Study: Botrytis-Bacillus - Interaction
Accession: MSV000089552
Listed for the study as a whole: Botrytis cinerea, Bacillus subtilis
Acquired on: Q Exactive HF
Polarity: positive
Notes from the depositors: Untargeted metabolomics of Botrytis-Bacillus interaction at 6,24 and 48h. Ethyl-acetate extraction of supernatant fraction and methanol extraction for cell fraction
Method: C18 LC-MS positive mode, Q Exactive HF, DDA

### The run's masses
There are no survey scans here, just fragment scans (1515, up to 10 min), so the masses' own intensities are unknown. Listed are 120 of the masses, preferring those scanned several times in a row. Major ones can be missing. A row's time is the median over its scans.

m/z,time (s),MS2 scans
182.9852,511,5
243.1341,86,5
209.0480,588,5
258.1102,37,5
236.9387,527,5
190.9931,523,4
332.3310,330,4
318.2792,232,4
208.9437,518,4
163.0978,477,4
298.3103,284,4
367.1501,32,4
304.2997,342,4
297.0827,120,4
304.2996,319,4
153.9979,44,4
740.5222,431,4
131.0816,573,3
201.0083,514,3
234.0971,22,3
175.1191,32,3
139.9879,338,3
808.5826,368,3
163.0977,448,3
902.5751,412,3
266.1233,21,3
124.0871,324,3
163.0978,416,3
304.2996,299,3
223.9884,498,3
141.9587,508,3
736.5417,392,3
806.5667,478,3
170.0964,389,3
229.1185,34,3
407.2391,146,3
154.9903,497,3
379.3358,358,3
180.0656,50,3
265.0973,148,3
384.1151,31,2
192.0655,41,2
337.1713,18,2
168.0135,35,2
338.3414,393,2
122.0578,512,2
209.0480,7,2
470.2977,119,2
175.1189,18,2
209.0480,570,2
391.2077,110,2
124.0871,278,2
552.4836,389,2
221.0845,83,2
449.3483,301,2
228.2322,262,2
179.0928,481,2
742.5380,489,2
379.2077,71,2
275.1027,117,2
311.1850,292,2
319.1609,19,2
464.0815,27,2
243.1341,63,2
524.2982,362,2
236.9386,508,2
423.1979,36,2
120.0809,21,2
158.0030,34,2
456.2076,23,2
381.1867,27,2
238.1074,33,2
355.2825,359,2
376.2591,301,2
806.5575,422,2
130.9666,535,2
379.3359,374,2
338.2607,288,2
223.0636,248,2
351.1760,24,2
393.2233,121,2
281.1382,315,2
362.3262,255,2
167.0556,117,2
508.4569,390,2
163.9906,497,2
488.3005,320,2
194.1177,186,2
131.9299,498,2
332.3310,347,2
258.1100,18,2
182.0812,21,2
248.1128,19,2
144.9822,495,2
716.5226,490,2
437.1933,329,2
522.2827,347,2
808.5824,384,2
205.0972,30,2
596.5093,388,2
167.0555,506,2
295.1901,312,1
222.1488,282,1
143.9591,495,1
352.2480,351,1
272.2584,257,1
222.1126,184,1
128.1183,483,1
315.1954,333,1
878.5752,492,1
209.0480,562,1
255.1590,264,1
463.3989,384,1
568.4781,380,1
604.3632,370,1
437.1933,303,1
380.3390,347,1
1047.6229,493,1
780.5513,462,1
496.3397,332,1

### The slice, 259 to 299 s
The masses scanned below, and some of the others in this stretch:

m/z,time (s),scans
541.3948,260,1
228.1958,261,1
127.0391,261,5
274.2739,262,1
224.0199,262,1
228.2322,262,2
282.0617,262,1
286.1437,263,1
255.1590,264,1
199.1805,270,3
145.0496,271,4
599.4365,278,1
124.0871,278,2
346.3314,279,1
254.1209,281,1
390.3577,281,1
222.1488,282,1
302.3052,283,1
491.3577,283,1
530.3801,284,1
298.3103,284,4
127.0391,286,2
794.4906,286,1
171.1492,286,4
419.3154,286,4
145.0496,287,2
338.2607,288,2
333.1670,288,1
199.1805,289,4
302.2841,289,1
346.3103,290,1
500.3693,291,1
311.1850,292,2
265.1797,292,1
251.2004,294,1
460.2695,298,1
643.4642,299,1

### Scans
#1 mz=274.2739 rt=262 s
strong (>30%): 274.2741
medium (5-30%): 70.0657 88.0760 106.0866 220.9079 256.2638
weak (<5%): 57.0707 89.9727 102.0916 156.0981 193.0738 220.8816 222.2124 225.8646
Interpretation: [M+H]+ of C16H35NO2; a weak lead is Lauryldiethanolamine, CCCCCCCCCCCCN(CCO)CCO or something close to it. (p = 0.56).
Structure candidates, most likely first:
34% Lauryldiethanolamine, CCCCCCCCCCCCN(CCO)CCO as [M+H]+
23% Palmitic acid, CCCCCCCCCCCCCCCC(=O)O as [M+NH4]+
43% other
Peaks:
57.0707 C4H9+
70.0657 C4H8N+
88.0760 C4H10NO+
102.0916 C5H12NO+
106.0866 C4H12NO2+
256.2638 C16H34NO+ (loss of H2O)
274.2741 C16H36NO2+ (precursor)

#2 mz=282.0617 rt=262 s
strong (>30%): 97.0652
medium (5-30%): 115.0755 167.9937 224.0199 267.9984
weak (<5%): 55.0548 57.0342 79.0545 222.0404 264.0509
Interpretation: C13H16NO2S2+; most likely C13H15NO2S2 as [M+H]+. No structure assigned. (p = 0.91). Class: Benzothiazoles.
Structure candidates for C13H15NO2S2 [M+H]+, most likely first:
7% CC(=O)CC(O)CCSc1nc2ccccc2s1 (in silico)
5% CC(=O)CC(C)(O)CSc1nc2ccccc2s1 (in silico)
88% other
Peaks:
97.0652 C6H9O+
115.0755 C6H11O2+
167.9937 C7H6NS2+
222.0404 C11H12NS2+ (loss of C2H4O2)
224.0199 C10H10NOS2+ (loss of C3H6O)

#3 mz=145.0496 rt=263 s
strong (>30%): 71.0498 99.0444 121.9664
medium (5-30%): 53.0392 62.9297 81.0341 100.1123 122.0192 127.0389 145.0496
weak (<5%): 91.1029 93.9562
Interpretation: The ion is C6H9O4+. Possibly formed in the source. (p = 1.00).
Peaks:
53.0392 C4H5+ (loss of C2H4O4)
71.0498 C4H7O+ (loss of C2H2O3)
81.0341 C5H5O+ (loss of CH2O2 + H2O)
99.0444 C5H7O2+ (loss of CH2O2)
127.0389 C6H7O3+ (loss of H2O)
145.0496 C6H9O4+ (precursor)

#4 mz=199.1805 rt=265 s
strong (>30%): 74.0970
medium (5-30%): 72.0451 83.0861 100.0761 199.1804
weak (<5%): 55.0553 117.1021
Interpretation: C11H23N2O+; most likely C11H22N2O as [M+H]+. No structure assigned. (p = 0.96). Class: Organic carbonic acids and derivatives.
Structure candidates for C11H22N2O [M+H]+, most likely first:
20% 3-cyclohexyl-1,1-diethylurea, CCN(CC)C(=O)NC1CCCCC1
80% other
Peaks:
72.0451 C3H6NO+
74.0970 C4H12N+
83.0861 C6H11+
100.0761 C5H10NO+ (loss of C6H13N)
199.1804 C11H23N2O+ (precursor)

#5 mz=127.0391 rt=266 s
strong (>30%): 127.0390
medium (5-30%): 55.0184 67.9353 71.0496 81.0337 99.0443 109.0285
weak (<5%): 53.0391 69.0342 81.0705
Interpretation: The ion is C6H7O3+. (p = 1.00). Class: Pyrans.
Peaks:
53.0391 C4H5+ (loss of C2H2O3)
55.0184 C3H3O+ (loss of C3H4O2)
69.0342 C4H5O+ (loss of C2H2O2)
71.0496 C4H7O+ (loss of C2O2)
81.0337 C5H5O+ (loss of CH2O2)
99.0443 C5H7O2+ (loss of CO)
109.0285 C6H5O2+ (loss of H2O)
127.0390 C6H7O3+ (precursor)

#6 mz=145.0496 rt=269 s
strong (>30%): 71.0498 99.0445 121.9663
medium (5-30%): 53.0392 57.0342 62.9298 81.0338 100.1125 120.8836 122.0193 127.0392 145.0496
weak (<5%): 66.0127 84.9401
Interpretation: The ion is C6H9O4+. Possibly formed in the source. (p = 1.00).
Peaks:
53.0392 C4H5+ (loss of C2H4O4)
57.0342 C3H5O+ (loss of C3H4O3)
71.0498 C4H7O+ (loss of C2H2O3)
81.0338 C5H5O+ (loss of CH2O2 + H2O)
99.0445 C5H7O2+ (loss of CH2O2)
127.0392 C6H7O3+ (loss of H2O)
145.0496 C6H9O4+ (precursor)

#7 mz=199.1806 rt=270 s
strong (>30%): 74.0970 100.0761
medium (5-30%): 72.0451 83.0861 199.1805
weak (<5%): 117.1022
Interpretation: C11H23N2O+; most likely C11H22N2O as [M+H]+. No structure assigned. (p = 0.96). Class: Organic carbonic acids and derivatives.
Structure candidates for C11H22N2O [M+H]+, most likely first:
20% 3-cyclohexyl-1,1-diethylurea, CCN(CC)C(=O)NC1CCCCC1
80% other
Peaks:
72.0451 C3H6NO+
74.0970 C4H12N+
83.0861 C6H11+
100.0761 C5H10NO+ (loss of C6H13N)
199.1805 C11H23N2O+ (precursor)

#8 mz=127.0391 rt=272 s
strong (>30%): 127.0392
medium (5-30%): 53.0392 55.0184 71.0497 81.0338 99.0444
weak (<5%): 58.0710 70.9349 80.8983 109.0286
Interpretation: The ion is C6H7O3+. (p = 1.00). Class: Pyrans.
Peaks:
53.0392 C4H5+ (loss of C2H2O3)
55.0184 C3H3O+ (loss of C3H4O2)
71.0497 C4H7O+ (loss of C2O2)
81.0338 C5H5O+ (loss of CH2O2)
99.0444 C5H7O2+ (loss of CO)
109.0286 C6H5O2+ (loss of H2O)
127.0392 C6H7O3+ (precursor)

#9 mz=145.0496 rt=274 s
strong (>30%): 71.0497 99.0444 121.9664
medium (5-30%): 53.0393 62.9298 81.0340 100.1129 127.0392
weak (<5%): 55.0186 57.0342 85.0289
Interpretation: The ion is C6H9O4+. Possibly formed in the source. (p = 1.00).
Peaks:
53.0393 C4H5+ (loss of C2H4O4)
55.0186 C3H3O+ (loss of C3H6O3)
57.0342 C3H5O+ (loss of C3H4O3)
71.0497 C4H7O+ (loss of C2H2O3)
81.0340 C5H5O+ (loss of CH2O2 + H2O)
85.0289 C4H5O2+ (loss of C2H4O2)
99.0444 C5H7O2+ (loss of CH2O2)
127.0392 C6H7O3+ (loss of H2O)

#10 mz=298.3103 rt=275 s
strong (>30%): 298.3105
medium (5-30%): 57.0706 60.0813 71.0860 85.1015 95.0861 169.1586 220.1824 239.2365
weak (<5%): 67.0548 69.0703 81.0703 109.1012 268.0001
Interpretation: C19H40NO+; most likely C19H40NO as [M]+. No structure assigned. (p = 0.85).
Structure candidates for C19H40NO [M]+, most likely first:
15% CCCCCCCCCCC(=O)CCCCC[N+](C)(C)C (in silico)
85% other
Peaks:
57.0706 C4H9+
60.0813 C3H10N+
67.0548 C5H7+
69.0703 C5H9+
71.0860 C5H11+
81.0703 C6H9+
85.1015 C6H13+
95.0861 C7H11+
109.1012 C8H13+
169.1586 C11H21O+
239.2365 C16H31O+ (loss of C3H9N)
298.3105 C19H40NO+ (precursor)

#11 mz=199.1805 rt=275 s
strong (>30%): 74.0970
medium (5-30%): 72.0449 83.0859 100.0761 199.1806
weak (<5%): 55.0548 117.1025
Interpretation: C11H23N2O+; most likely C11H22N2O as [M+H]+. No structure assigned. (p = 0.96). Class: Organic carbonic acids and derivatives.
Structure candidates for C11H22N2O [M+H]+, most likely first:
20% 3-cyclohexyl-1,1-diethylurea, CCN(CC)C(=O)NC1CCCCC1
80% other
Peaks:
72.0449 C3H6NO+
74.0970 C4H12N+
83.0859 C6H11+
100.0761 C5H10NO+ (loss of C6H13N)
199.1806 C11H23N2O+ (precursor)

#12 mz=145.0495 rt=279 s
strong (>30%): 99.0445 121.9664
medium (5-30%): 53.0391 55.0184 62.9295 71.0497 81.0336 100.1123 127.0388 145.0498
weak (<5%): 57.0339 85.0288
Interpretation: The ion is C6H9O4+. Possibly formed in the source. (p = 1.00).
Peaks:
53.0391 C4H5+ (loss of C2H4O4)
55.0184 C3H3O+ (loss of C3H6O3)
57.0339 C3H5O+ (loss of C3H4O3)
71.0497 C4H7O+ (loss of C2H2O3)
81.0336 C5H5O+ (loss of CH2O2 + H2O)
85.0288 C4H5O2+ (loss of C2H4O2)
99.0445 C5H7O2+ (loss of CH2O2)
127.0388 C6H7O3+ (loss of H2O)
145.0498 C6H9O4+ (precursor)

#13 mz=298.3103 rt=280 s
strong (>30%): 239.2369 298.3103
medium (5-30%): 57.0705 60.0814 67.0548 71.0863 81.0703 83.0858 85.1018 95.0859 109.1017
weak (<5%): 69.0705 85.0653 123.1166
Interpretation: C19H40NO+; most likely C19H40NO as [M]+. No structure assigned. (p = 0.75).
Structure candidates for C19H40NO [M]+, most likely first:
15% CCCCCCCCCCCCC(=O)CCC[N+](C)(C)C (in silico)
5% trimethyl(5-oxohexadecyl)azanium, CCCCCCCCCCCC(=O)CCCC[N+](C)(C)C
80% other
Peaks:
57.0705 C4H9+
60.0814 C3H10N+
67.0548 C5H7+
69.0705 C5H9+
71.0863 C5H11+
81.0703 C6H9+
83.0858 C6H11+
85.1018 C6H13+
95.0859 C7H11+
109.1017 C8H13+
239.2369 C16H31O+ (loss of C3H9N)
298.3103 C19H40NO+ (precursor)

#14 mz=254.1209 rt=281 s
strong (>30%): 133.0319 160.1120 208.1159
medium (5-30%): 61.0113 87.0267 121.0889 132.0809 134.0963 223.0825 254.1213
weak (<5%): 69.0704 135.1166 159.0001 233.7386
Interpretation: C13H20NO2S+; most likely C13H19NO2S as [M+H]+. No structure assigned. (p = 0.99). Class: Carboxylic acids and derivatives.
Peaks:
61.0113 C2H5S+
69.0704 C5H9+
87.0267 C4H7S+
121.0889 C8H11N+•
132.0809 C9H10N+
133.0319 C5H9O2S+
134.0963 C9H12N+
135.1166 C10H15+
160.1120 C11H14N+ (loss of C2H6O2S)
208.1159 C12H18NS+ (loss of CH2O2)
254.1213 C13H20NO2S+ (precursor)

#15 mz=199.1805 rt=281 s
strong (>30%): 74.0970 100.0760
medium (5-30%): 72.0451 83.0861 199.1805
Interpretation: C11H23N2O+; most likely C11H22N2O as [M+H]+. No structure assigned. (p = 0.96). Class: Organic carbonic acids and derivatives.
Structure candidates for C11H22N2O [M+H]+, most likely first:
20% 3-cyclohexyl-1,1-diethylurea, CCN(CC)C(=O)NC1CCCCC1
80% other
Peaks:
72.0451 C3H6NO+
74.0970 C4H12N+
83.0861 C6H11+
100.0760 C5H10NO+ (loss of C6H13N)
199.1805 C11H23N2O+ (precursor)

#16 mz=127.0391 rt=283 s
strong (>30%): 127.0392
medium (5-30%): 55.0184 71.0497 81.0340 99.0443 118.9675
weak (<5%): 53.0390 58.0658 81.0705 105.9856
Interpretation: The ion is C6H7O3+. (p = 1.00). Class: Pyrans.
Peaks:
53.0390 C4H5+ (loss of C2H2O3)
55.0184 C3H3O+ (loss of C3H4O2)
71.0497 C4H7O+ (loss of C2O2)
81.0340 C5H5O+ (loss of CH2O2)
99.0443 C5H7O2+ (loss of CO)
127.0392 C6H7O3+ (precursor)

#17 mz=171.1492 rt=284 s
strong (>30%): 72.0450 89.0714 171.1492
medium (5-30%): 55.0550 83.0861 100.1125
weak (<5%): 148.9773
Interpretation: C9H19N2O+; most likely C9H18N2O as [M+H]+. No structure assigned. (p = 0.90).
Structure candidates for C9H18N2O [M+H]+, most likely first:
28% 3-Cyclohexyl-1,1-dimethylurea, CN(C)C(=O)NC1CCCCC1
72% other
Peaks:
55.0550 C4H7+
72.0450 C3H6NO+ (loss of C6H13N)
83.0861 C6H11+ (loss of C3H8N2O)
89.0714 C3H9N2O+ (loss of C6H10)
100.1125 C6H14N+ (loss of C3H5NO)
171.1492 C9H19N2O+ (precursor)

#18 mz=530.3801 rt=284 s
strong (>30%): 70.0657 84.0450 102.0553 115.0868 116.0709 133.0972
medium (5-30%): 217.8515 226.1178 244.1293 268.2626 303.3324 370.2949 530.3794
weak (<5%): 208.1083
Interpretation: C27H52N3O7+; most likely C27H51N3O7 as [M+H]+. No structure assigned. (p = 0.96). Class: Polypeptides.
Structure candidates for C27H51N3O7 [M+H]+, most likely first:
23% CCCCCCCCCCCCCCC(O)CC(=O)NC(CCC(=O)O)C(=O)NC(CCCN)C(=O)O (in silico)
77% other
Peaks:
70.0657 C4H8N+
84.0450 C4H6NO+
102.0553 C4H8NO2+
115.0868 C5H11N2O+
116.0709 C5H10NO2+
133.0972 C5H13N2O2+
208.1083 C10H14N3O2+
244.1293 C10H18N3O4+
370.2949 C21H40NO4+
530.3794 C27H52N3O7+ (precursor)

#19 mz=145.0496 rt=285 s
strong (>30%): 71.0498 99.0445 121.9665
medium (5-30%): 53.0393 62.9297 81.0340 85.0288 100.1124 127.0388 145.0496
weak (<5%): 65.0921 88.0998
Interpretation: The ion is C6H9O4+. Possibly formed in the source. (p = 1.00).
Peaks:
53.0393 C4H5+ (loss of C2H4O4)
71.0498 C4H7O+ (loss of C2H2O3)
81.0340 C5H5O+ (loss of CH2O2 + H2O)
85.0288 C4H5O2+ (loss of C2H4O2)
99.0445 C5H7O2+ (loss of CH2O2)
127.0388 C6H7O3+ (loss of H2O)
145.0496 C6H9O4+ (precursor)

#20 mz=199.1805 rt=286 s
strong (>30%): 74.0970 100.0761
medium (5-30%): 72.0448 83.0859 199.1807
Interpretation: C11H23N2O+; most likely C11H22N2O as [M+H]+. No structure assigned. (p = 0.96). Class: Organic carbonic acids and derivatives.
Structure candidates for C11H22N2O [M+H]+, most likely first:
20% 3-cyclohexyl-1,1-diethylurea, CCN(CC)C(=O)NC1CCCCC1
80% other
Peaks:
72.0448 C3H6NO+
74.0970 C4H12N+
83.0859 C6H11+
100.0761 C5H10NO+ (loss of C6H13N)
199.1807 C11H23N2O+ (precursor)

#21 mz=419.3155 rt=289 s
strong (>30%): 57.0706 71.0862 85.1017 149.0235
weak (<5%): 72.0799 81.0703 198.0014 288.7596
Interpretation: The ion is C26H43O4+. (p = 1.00). Class: Benzene and substituted derivatives.
Peaks:
57.0706 C4H9+
71.0862 C5H11+
81.0703 C6H9+
85.1017 C6H13+
149.0235 C8H5O3+

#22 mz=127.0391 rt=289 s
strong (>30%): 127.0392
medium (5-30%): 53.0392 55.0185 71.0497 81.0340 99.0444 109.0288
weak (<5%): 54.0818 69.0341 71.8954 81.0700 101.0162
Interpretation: The ion is C6H7O3+. (p = 1.00). Class: Pyrans.
Peaks:
53.0392 C4H5+ (loss of C2H2O3)
55.0185 C3H3O+ (loss of C3H4O2)
69.0341 C4H5O+ (loss of C2H2O2)
71.0497 C4H7O+ (loss of C2O2)
81.0340 C5H5O+ (loss of CH2O2)
99.0444 C5H7O2+ (loss of CO)
109.0288 C6H5O2+ (loss of H2O)
127.0392 C6H7O3+ (precursor)

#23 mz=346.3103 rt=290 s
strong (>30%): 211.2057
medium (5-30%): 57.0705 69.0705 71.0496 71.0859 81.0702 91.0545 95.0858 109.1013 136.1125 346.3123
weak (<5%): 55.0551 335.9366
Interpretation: C23H40NO+; most likely C23H40NO as [M]+. No structure assigned. (p = 0.95). Class: Benzene and substituted derivatives.
Structure candidates for C23H40NO [M]+, most likely first:
17% CCCCCCCCCCC(=O)CCC[N+](C)(C)Cc1ccccc1 (in silico)
83% other
Peaks:
55.0551 C4H7+
57.0705 C4H9+
69.0705 C5H9+
71.0496 C4H7O+
71.0859 C5H11+
81.0702 C6H9+
91.0545 C7H7+
95.0858 C7H11+
109.1013 C8H13+
136.1125 C9H14N+
211.2057 C14H27O+
346.3123 C23H40NO+ (precursor)

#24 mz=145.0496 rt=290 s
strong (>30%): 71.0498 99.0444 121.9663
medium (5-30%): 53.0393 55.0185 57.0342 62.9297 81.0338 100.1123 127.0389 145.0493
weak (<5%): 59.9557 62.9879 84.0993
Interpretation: The ion is C6H9O4+. Possibly formed in the source. (p = 1.00).
Peaks:
53.0393 C4H5+ (loss of C2H4O4)
55.0185 C3H3O+ (loss of C3H6O3)
57.0342 C3H5O+ (loss of C3H4O3)
71.0498 C4H7O+ (loss of C2H2O3)
81.0338 C5H5O+ (loss of CH2O2 + H2O)
99.0444 C5H7O2+ (loss of CH2O2)
127.0389 C6H7O3+ (loss of H2O)
145.0493 C6H9O4+ (precursor)

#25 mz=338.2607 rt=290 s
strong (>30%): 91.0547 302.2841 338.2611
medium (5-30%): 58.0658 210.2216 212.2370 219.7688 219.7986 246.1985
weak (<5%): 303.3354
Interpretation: The ion is C21H37ClN+. (p = 1.00). Class: Benzene and substituted derivatives.
Peaks:
58.0658 C3H8N+
91.0547 C7H7+
210.2216 C14H28N+
212.2370 C14H30N+
246.1985 C14H29ClN+ (loss of C7H8)
302.2841 C21H36N+ (loss of HCl)
338.2611 C21H37ClN+ (precursor)

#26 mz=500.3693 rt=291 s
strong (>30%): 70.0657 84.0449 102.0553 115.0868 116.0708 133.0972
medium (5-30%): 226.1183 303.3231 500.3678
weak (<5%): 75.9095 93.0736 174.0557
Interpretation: C26H50N3O6+; most likely C26H49N3O6 as [M+H]+. No structure assigned. (p = 0.98). Class: Carboxylic acids and derivatives.
Structure candidates for C26H49N3O6 [M+H]+, most likely first:
17% CCCCCCCCCCCCCCCC(=O)NC(CCC(=O)O)C(=O)NC(CCCN)C(=O)O (in silico)
83% other
Peaks:
70.0657 C4H8N+
84.0449 C4H6NO+
102.0553 C4H8NO2+
115.0868 C5H11N2O+
116.0708 C5H10NO2+
133.0972 C5H13N2O2+
174.0557 C10H8NO2+
226.1183 C10H16N3O3+
500.3678 C26H50N3O6+ (precursor)

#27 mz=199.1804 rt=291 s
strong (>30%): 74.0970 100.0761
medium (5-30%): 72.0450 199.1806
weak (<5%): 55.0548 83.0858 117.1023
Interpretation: C11H23N2O+; most likely C11H22N2O as [M+H]+. No structure assigned. (p = 0.96). Class: Organic carbonic acids and derivatives.
Structure candidates for C11H22N2O [M+H]+, most likely first:
20% 3-cyclohexyl-1,1-diethylurea, CCN(CC)C(=O)NC1CCCCC1
80% other
Peaks:
72.0450 C3H6NO+
74.0970 C4H12N+
83.0858 C6H11+
100.0761 C5H10NO+ (loss of C6H13N)
199.1806 C11H23N2O+ (precursor)

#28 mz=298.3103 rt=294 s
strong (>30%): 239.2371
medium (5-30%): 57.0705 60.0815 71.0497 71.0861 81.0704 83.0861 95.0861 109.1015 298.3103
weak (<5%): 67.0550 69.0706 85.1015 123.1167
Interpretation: C19H40NO+; most likely C19H40NO as [M]+. No structure assigned. (p = 0.75).
Structure candidates for C19H40NO [M]+, most likely first:
15% CCCCCCCCCCCCC(=O)CCC[N+](C)(C)C (in silico)
5% trimethyl(5-oxohexadecyl)azanium, CCCCCCCCCCCC(=O)CCCC[N+](C)(C)C
80% other
Peaks:
57.0705 C4H9+
60.0815 C3H10N+
67.0550 C5H7+
71.0497 C4H7O+
71.0861 C5H11+
81.0704 C6H9+
83.0861 C6H11+
95.0861 C7H11+
109.1015 C8H13+
239.2371 C16H31O+ (loss of C3H9N)
298.3103 C19H40NO+ (precursor)

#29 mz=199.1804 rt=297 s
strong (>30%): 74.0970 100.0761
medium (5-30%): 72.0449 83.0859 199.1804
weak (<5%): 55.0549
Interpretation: C11H23N2O+; most likely C11H22N2O as [M+H]+. No structure assigned. (p = 0.96). Class: Organic carbonic acids and derivatives.
Structure candidates for C11H22N2O [M+H]+, most likely first:
20% 3-cyclohexyl-1,1-diethylurea, CCN(CC)C(=O)NC1CCCCC1
80% other
Peaks:
72.0449 C3H6NO+
74.0970 C4H12N+
83.0859 C6H11+
100.0761 C5H10NO+ (loss of C6H13N)
199.1804 C11H23N2O+ (precursor)

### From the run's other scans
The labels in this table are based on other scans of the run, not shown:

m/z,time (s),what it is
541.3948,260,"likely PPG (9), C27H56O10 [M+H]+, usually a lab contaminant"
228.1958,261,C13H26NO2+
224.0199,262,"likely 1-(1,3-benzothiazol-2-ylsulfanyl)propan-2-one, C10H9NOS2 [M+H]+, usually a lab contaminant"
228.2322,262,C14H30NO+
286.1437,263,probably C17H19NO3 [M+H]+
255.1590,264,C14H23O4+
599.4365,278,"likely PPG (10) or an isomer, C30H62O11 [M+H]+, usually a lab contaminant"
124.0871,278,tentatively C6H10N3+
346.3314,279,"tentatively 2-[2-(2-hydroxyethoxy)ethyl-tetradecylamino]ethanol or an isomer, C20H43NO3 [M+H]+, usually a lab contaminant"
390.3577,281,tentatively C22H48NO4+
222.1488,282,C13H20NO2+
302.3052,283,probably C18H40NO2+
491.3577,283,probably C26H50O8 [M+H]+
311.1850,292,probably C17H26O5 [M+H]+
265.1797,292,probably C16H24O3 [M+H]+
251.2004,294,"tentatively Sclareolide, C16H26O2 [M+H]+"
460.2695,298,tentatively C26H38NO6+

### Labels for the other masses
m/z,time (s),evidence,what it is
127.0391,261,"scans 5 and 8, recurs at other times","C6H7O3+ (perhaps background, or a peak's tail)"
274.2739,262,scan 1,"tentatively Lauryldiethanolamine or an isomer, C16H35NO2 [M+H]+, usually a lab contaminant"
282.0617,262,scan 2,probably C13H15NO2S2 [M+H]+
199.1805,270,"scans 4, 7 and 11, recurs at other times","probably C11H22N2O [M+H]+ (perhaps background, or a peak's tail)"
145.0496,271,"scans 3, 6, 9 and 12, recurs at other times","C6H9O4+ (perhaps background, or a peak's tail)"
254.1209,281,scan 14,probably C13H19NO2S [M+H]+
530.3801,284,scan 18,probably C27H51N3O7 [M+H]+
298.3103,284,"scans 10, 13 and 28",probably C19H40NO [M]+
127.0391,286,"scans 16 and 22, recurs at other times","C6H7O3+ (perhaps background, or a peak's tail)"
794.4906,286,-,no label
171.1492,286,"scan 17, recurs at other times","probably C9H18N2O [M+H]+ (perhaps background, or a peak's tail)"
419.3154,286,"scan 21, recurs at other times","C26H43O4+ (perhaps background, or a peak's tail)"
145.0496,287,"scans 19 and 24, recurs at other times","C6H9O4+ (perhaps background, or a peak's tail)"
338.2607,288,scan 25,C21H37ClN+
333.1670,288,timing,probably [M+Na]+ of the molecule that gives 311.1850 (C17H26O5)
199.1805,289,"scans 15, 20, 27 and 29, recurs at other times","probably C11H22N2O [M+H]+ (perhaps background, or a peak's tail)"
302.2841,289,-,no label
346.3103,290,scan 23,probably C23H40NO [M]+
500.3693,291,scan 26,probably C26H49N3O6 [M+H]+
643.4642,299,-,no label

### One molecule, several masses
- At 292 s, 2 masses probably come from one molecule, C17H26O5: 311.1850 [M+H]+ and 333.1670 [M+Na]+.